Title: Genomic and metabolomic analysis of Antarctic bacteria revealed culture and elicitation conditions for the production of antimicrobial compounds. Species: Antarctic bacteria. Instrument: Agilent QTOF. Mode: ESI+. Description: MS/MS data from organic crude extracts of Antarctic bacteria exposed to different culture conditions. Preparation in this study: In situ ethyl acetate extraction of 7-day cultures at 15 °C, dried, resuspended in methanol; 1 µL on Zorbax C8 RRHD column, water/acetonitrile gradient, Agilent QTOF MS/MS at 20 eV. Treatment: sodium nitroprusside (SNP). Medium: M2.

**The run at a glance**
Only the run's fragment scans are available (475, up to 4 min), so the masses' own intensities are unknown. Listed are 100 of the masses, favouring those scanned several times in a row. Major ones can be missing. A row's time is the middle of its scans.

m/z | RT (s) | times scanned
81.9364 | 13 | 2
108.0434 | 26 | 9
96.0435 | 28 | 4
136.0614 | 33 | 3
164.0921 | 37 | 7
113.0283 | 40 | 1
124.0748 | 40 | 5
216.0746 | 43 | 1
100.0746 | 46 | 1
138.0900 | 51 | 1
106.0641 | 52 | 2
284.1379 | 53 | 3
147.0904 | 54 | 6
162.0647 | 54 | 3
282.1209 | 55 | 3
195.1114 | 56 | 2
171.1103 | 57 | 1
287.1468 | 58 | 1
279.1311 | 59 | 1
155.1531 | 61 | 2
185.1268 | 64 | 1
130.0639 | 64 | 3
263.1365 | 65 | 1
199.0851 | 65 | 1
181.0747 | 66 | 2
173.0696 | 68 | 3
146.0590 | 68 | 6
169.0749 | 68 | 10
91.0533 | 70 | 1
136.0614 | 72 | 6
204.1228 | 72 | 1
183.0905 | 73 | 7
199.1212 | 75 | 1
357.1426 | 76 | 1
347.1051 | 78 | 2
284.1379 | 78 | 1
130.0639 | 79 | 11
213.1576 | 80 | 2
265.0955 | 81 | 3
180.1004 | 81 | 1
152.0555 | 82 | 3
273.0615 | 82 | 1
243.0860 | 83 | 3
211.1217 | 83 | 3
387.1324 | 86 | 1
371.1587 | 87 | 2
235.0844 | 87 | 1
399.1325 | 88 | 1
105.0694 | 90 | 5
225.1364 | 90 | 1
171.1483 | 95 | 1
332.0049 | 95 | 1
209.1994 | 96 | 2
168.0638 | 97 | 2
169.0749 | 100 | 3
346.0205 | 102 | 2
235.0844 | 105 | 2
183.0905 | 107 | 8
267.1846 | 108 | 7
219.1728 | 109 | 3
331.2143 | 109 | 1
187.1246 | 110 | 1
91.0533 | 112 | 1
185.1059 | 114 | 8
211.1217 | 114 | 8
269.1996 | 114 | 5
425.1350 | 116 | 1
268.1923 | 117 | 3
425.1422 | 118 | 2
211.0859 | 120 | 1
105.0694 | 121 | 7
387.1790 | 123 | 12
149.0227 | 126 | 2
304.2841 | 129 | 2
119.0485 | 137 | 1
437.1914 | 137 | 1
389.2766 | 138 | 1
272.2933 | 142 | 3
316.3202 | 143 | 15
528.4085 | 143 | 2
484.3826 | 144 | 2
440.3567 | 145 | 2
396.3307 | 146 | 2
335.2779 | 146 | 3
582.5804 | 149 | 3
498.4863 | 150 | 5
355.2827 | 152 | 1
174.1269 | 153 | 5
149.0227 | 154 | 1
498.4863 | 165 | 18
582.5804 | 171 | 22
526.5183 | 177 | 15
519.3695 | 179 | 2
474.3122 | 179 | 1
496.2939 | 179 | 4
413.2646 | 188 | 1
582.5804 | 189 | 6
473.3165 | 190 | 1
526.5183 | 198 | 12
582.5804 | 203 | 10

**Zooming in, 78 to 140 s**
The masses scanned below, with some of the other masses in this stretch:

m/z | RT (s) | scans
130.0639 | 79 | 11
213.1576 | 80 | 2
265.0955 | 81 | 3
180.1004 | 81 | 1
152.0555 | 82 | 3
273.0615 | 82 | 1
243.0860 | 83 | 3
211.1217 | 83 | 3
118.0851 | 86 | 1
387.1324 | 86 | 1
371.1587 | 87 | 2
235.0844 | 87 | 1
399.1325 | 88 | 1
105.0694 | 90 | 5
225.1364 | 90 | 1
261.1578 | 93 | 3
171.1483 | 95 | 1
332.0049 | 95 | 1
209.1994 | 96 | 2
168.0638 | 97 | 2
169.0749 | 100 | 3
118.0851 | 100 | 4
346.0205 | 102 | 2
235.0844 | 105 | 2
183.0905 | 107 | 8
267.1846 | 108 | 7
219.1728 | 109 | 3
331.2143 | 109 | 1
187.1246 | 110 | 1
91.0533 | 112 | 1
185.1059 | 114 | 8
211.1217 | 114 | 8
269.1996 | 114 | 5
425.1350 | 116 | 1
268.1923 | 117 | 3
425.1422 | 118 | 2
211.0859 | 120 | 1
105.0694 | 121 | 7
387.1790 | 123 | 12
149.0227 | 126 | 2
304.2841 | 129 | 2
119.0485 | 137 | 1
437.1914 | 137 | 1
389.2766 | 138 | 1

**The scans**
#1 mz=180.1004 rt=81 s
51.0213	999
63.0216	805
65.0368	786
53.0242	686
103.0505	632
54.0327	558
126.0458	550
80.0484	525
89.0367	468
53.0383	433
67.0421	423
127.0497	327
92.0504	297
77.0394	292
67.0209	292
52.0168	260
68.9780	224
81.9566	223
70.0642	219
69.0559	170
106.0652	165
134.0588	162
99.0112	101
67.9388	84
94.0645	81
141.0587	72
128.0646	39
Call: Likely formula C10H13NO2 ([M+H]+, ion C10H14NO2+).
Fragment ions: 134.0588 C8H8NO+; 106.0652 C7H8N+; 94.0645 C6H8N+; 92.0504 C6H6N+; 89.0367 C7H5+; 80.0484 C5H6N+; 77.0394 C6H5+; 70.0642 C4H8N+; 65.0368 C5H5+; 63.0216 C5H3+; 54.0327 C3H4N+; 53.0383 C4H5+; 52.0168 C3H2N+; 51.0213 C4H3+

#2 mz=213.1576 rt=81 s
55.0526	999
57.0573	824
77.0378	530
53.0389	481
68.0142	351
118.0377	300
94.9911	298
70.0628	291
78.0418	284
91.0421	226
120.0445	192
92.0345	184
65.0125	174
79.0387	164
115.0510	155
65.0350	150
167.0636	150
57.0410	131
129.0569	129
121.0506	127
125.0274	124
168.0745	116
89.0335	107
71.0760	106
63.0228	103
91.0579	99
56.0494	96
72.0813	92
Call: Ion formula C11H21N2O2+; adduct and structure open. A better scan would help confirm this.
Fragment ions: 115.0510 C4H7N2O2+; 89.0335 C2H5N2O2+; 77.0378 C6H5+; 72.0813 C4H10N+; 68.0142 C3H2NO+; 65.0125 C3HN2+; 63.0228 C5H3+; 56.0494 C3H6N+; 55.0526 C4H7+; 53.0389 C4H5+

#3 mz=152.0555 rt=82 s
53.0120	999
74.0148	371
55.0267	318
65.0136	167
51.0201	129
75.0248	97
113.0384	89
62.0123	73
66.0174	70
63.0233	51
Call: Ion formula C5H6N5O+; adduct and structure open. A better scan would help confirm this.
Fragment ions: 65.0136 C3HN2+; 53.0120 C2HN2+

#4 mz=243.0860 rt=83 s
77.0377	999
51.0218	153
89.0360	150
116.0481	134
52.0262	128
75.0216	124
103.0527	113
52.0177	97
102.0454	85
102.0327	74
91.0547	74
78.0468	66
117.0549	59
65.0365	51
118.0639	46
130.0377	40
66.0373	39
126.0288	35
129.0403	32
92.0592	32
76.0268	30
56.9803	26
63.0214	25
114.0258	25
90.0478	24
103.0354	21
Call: Tentative: lumichrome (C12H10N4O2, [M+H]+), Cc1cc2nc3[nH]c(=O)[nH]c(=O)c3nc2cc1C, or a close isomer.
Fragment ions: 118.0639 C8H8N+; 116.0481 C8H6N+; 103.0527 C8H7+; 102.0327 C7H4N+; 91.0547 C7H7+; 77.0377 C6H5+; 63.0214 C5H3+; 52.0177 C3H2N+; 51.0218 C4H3+

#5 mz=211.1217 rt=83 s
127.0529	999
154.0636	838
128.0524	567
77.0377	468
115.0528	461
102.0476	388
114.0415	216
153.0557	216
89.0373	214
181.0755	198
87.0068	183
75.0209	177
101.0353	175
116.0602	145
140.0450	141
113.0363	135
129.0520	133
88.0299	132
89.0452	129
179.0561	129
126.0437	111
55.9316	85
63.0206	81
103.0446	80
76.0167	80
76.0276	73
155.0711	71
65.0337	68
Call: Likely formula C14H14N2 ([M+H]+, ion C14H15N2+).
Structure candidates for C14H14N2 [M+H]+, most likely first: 1-propyl-9H-pyrido[3,4-b]indole, CCCc1nccc2c1[nH]c1ccccc12, p=0.41; not listed, p=0.59
Fragment ions: 181.0755 C12H9N2+; 154.0636 C11H8N+; 127.0529 C10H7+; 115.0528 C9H7+; 89.0373 C7H5+; 77.0377 C6H5+

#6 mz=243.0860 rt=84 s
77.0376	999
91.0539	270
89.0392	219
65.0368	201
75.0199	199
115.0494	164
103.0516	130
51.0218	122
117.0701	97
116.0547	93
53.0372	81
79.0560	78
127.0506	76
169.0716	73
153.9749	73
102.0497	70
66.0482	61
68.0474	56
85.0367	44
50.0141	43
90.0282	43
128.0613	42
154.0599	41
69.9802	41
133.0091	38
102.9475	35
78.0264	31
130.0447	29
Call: Likely formula C12H10N4O2 ([M+H]+, ion C12H11N4O2+).
Structure candidates for C12H10N4O2 [M+H]+, most likely first: lumichrome, Cc1cc2nc3[nH]c(=O)[nH]c(=O)c3nc2cc1C, p=0.10; 2-diazo-1-[2-(2-diazoacetyl)-3-ethylphenyl]ethanone, CCc1cccc(C(=O)C=[N+]=[N-])c1C(=O)C=[N+]=[N-], p=0.04; not listed, p=0.86
Fragment ions: 154.0599 C6H8N3O2+; 127.0506 C5H7N2O2+; 117.0701 C9H9+; 115.0494 C4H7N2O2+; 91.0539 C7H7+; 89.0392 C7H5+; 77.0376 C6H5+; 65.0368 C5H5+; 53.0372 C4H5+; 51.0218 C4H3+

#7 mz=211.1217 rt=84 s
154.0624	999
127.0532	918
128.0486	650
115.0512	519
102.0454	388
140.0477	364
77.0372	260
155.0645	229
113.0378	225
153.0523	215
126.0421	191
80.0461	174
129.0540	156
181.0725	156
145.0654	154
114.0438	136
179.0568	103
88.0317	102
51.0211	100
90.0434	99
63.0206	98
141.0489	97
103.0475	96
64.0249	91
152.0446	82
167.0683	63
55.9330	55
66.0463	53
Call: Ion formula C14H15N2+; adduct and structure open. A better scan would help confirm this. Much of the strong signal is not assigned to this ion.

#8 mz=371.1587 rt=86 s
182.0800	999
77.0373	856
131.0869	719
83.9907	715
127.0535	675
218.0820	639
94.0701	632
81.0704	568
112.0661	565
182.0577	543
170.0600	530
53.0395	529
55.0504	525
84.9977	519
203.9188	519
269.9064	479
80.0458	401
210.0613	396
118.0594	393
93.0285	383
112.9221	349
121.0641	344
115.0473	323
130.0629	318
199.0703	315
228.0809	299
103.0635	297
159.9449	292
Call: By mass alone: 81.0704 C6H9+, 53.0395 C4H5+. Formula: undetermined. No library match.

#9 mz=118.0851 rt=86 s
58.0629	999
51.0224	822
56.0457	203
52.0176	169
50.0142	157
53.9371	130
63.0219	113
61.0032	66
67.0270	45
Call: Ion formula C5H12NO2+; adduct and structure open. A better scan would help confirm this. Much of the strong signal is not assigned to this ion.

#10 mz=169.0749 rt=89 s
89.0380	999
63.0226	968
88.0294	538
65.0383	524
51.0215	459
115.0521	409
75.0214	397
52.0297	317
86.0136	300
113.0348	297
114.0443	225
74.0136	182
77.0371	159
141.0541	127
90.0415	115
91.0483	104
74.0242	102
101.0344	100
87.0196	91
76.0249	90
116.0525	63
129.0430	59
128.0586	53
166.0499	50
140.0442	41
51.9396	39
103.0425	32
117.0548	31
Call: Tentatively Norharman, c1ccc2c(c1)[nH]c1cnccc12 (C11H8N2, [M+H]+).
Structure candidates for C11H8N2 [M+H]+, most likely first: Norharman, c1ccc2c(c1)[nH]c1cnccc12, p=0.52; C1=Cc2c[nH]c3cccc(c23)C=N1, p=0.04; not listed, p=0.44
Fragment ions: 129.0430 C8H5N2+; 89.0380 C7H5+; 77.0371 C6H5+; 65.0383 C5H5+; 63.0226 C5H3+; 51.0215 C4H3+

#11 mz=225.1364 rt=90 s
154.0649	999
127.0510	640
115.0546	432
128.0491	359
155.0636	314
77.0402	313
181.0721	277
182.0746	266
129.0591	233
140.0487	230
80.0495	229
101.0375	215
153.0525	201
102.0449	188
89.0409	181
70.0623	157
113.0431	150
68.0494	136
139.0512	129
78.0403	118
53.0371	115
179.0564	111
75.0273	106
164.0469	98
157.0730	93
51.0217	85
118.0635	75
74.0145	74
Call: Ion formula C15H17N2+; adduct and structure open. A better scan would help confirm this. Much of the strong signal is not assigned to this ion.

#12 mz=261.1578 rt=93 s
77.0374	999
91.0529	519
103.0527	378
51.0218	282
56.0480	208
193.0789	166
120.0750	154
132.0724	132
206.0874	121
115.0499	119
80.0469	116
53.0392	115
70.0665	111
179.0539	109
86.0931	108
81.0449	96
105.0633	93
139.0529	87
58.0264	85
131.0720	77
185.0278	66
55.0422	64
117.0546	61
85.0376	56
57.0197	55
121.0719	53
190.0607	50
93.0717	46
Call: Likely formula C15H20N2O2 ([M+H]+, ion C15H21N2O2+). A better scan would help confirm this.
Fragment ions: 139.0529 C11H7+; 115.0499 C4H7N2O2+; 103.0527 C8H7+; 91.0529 C7H7+; 81.0449 C4H5N2+; 77.0374 C6H5+; 70.0665 C4H8N+; 56.0480 C3H6N+; 53.0392 C4H5+; 51.0218 C4H3+

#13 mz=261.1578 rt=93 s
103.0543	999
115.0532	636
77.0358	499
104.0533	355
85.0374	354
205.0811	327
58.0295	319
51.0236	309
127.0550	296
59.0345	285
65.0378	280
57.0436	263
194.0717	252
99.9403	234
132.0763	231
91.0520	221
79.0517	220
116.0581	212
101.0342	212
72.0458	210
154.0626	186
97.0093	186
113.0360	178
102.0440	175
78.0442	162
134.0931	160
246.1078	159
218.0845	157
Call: Tentative composition C15H21N2O2+. A better scan would help confirm this.

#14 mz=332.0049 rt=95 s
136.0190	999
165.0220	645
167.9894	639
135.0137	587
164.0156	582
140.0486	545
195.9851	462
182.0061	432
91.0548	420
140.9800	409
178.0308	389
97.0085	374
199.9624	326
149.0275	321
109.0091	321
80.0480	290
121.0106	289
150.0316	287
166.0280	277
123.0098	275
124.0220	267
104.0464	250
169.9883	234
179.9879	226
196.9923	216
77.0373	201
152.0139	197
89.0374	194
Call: Neutral losses: C5H8O4 to 199.9624. By mass alone: 91.0548 C7H7+. Possible markers: 91.0548 (benzyl or tropylium). Candidate ion formulas, none certain: C11H10NO9S+, score 0.23. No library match.

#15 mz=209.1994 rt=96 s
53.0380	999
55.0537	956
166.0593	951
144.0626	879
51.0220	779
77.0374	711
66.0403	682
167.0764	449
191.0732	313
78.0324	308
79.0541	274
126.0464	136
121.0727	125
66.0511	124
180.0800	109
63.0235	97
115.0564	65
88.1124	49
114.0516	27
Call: Ion formula C13H25N2+; adduct and structure open. A better scan would help confirm this.
Structure candidates for C13H24N2 [M+H]+, most likely first: N,N'-dicyclohexylmethanimidamide, C(=NC1CCCCC1)NC1CCCCC1, p=0.13; not listed, p=0.87
Fragment ions: 88.1124 C5H14N+; 79.0541 C6H7+; 78.0324 C5H4N+; 77.0374 C6H5+; 63.0235 C5H3+; 55.0537 C4H7+; 53.0380 C4H5+; 51.0220 C4H3+

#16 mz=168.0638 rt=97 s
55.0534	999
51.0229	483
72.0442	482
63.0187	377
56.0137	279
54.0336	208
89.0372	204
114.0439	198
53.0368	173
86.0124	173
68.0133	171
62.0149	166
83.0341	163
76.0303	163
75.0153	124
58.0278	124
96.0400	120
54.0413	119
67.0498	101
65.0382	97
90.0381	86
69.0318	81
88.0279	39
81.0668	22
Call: Ion formula C8H10NO3+; adduct and structure open. A better scan would help confirm this.
Fragment ions: 89.0372 C7H5+; 72.0442 C3H6NO+; 69.0318 C4H5O+; 68.0133 C3H2NO+; 65.0382 C5H5+; 58.0278 C2H4NO+; 56.0137 C2H2NO+; 55.0534 C4H7+; 54.0336 C3H4N+; 53.0368 C4H5+; 51.0229 C4H3+

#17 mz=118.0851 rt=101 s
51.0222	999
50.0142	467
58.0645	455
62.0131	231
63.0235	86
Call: Tentative composition C5H12NO2+.
Fragment ions: 58.0645 C3H8N+; 51.0222 C4H3+

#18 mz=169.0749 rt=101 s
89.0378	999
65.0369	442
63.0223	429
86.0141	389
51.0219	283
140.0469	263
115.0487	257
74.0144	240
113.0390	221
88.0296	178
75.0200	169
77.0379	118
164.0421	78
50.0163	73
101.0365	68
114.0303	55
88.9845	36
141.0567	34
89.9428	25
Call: Tentatively Norharman, c1ccc2c(c1)[nH]c1cnccc12 (C11H8N2, [M+H]+).
Structure candidates for C11H8N2 [M+H]+, most likely first: Norharman, c1ccc2c(c1)[nH]c1cnccc12, p=0.52; C1=Cc2c[nH]c3cccc(c23)C=N1, p=0.04; not listed, p=0.44
Fragment ions: 113.0390 C9H5+; 89.0378 C7H5+; 77.0379 C6H5+; 65.0369 C5H5+; 63.0223 C5H3+; 51.0219 C4H3+

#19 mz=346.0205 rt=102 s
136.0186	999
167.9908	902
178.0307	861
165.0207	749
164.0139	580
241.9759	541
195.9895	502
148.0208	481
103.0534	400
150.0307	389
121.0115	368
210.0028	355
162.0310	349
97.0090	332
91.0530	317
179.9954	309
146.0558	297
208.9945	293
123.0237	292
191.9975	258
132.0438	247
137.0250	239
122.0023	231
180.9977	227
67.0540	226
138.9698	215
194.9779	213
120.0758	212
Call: Candidate ion formulas, none certain: C12H12NO9S+, score 0.32. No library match.

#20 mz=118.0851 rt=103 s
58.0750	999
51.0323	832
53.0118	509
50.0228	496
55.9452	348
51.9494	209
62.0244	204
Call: Ion formula C5H12NO2+; adduct and structure open. A better scan would help confirm this. Much of the strong signal is not assigned to this ion.

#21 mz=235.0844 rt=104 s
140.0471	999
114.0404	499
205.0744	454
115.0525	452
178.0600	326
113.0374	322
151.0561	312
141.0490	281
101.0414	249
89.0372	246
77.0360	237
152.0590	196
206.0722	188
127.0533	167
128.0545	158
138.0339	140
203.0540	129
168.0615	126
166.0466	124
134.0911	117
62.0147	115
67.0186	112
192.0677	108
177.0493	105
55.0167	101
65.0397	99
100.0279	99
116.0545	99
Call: Tentative composition C15H11N2O+. A better scan would help confirm this. Much of the strong signal is not assigned to this ion.

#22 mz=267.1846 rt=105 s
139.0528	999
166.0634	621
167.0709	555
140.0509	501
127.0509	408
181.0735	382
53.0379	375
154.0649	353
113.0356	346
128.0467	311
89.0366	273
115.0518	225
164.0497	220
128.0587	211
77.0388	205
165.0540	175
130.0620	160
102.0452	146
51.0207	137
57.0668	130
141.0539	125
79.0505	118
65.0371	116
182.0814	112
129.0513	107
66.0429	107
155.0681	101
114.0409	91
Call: Probably not a sample metabolite as such: calcium adduct ion, CaC14H29NO+.

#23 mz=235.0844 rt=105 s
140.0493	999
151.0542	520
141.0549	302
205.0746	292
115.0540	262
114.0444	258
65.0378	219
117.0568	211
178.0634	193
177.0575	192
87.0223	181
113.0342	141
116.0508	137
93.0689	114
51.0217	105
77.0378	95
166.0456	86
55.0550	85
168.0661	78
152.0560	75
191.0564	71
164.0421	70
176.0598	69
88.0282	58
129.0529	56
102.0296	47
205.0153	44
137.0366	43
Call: Likely formula C15H10N2O ([M+H]+, ion C15H11N2O+). A better scan would help confirm this.
Structure candidates for C15H10N2O [M+H]+, most likely first: Cc1cc(=O)c2nccc3c4ccccc4n1c23, p=0.14; not listed, p=0.86
Fragment ions: 205.0746 C14H9N2+; 178.0634 C13H8N+; 151.0542 C12H7+; 140.0493 C10H6N+; 115.0540 C9H7+; 77.0378 C6H5+; 65.0378 C5H5+; 51.0217 C4H3+

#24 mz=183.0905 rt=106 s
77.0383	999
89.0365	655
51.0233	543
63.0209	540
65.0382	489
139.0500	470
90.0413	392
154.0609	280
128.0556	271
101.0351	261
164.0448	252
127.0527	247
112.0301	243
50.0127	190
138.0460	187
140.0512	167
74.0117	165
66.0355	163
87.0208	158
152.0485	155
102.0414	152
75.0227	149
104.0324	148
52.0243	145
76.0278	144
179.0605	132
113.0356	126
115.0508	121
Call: Ion formula C12H11N2+; adduct and structure open. A better scan would help confirm this. Much of the strong signal is not assigned to this ion.

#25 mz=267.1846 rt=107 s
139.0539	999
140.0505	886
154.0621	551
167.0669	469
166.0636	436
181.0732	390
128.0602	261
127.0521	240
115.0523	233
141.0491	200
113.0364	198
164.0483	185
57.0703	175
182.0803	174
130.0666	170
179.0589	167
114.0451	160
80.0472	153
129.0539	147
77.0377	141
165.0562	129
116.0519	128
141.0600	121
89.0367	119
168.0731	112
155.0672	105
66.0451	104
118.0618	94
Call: Probably not a sample metabolite as such: calcium adduct ion, CaC14H29NO+.

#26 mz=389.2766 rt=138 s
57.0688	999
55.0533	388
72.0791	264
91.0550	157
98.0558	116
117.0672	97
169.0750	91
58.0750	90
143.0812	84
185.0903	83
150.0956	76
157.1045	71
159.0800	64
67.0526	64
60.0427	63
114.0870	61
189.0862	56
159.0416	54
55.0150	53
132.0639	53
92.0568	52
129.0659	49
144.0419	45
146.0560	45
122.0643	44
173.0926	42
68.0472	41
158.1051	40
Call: By mass alone: 132.0639 C5H10NO3+, 72.0791 C4H10N+, 60.0427 C2H6NO+, 57.0688 C4H9+, 55.0533 C4H7+. Formula: undetermined. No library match.

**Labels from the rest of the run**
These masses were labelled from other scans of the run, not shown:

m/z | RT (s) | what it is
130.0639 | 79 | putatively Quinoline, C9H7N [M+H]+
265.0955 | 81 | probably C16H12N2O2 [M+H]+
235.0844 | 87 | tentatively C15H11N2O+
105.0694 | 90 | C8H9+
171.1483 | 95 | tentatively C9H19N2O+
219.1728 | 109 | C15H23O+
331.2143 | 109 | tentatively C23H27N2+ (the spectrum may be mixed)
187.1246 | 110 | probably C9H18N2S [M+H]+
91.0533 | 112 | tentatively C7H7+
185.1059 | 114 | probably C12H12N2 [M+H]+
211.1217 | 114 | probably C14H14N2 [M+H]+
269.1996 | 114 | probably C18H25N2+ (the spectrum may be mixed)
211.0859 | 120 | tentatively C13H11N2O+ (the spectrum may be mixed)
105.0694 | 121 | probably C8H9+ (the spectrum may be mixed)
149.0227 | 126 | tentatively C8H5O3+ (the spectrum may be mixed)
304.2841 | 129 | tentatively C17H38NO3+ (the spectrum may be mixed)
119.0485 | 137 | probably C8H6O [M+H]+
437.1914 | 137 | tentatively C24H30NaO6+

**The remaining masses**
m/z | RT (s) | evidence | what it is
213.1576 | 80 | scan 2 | probably C11H21N2O2+
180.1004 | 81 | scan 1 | probably C10H13NO2 [M+H]+
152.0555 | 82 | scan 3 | probably C5H6N5O+
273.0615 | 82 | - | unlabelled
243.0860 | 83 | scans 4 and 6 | tentatively lumichrome or an isomer, C12H10N4O2 [M+H]+
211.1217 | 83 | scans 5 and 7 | probably C14H14N2 [M+H]+
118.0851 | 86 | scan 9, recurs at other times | probably C5H12NO2+ (the spectrum may be mixed) (perhaps background, or a peak's tail)
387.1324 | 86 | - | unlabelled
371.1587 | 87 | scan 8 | unlabelled
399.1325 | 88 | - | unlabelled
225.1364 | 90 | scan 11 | probably C15H17N2+ (the spectrum may be mixed)
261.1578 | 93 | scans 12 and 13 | probably C15H20N2O2 [M+H]+
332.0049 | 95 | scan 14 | unlabelled
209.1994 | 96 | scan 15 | probably C13H25N2+
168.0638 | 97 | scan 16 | probably C8H10NO3+
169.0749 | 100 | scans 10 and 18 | tentatively Norharman, C11H8N2 [M+H]+
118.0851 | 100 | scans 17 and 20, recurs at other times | tentatively C5H12NO2+ (perhaps background, or a peak's tail)
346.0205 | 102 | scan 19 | unlabelled
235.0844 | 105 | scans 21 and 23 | probably C15H10N2O [M+H]+
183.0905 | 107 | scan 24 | probably C12H11N2+ (the spectrum may be mixed)
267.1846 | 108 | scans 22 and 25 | probably a calcium adduct ion
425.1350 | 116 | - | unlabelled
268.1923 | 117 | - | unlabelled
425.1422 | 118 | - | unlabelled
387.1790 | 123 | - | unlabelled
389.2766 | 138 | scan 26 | unlabelled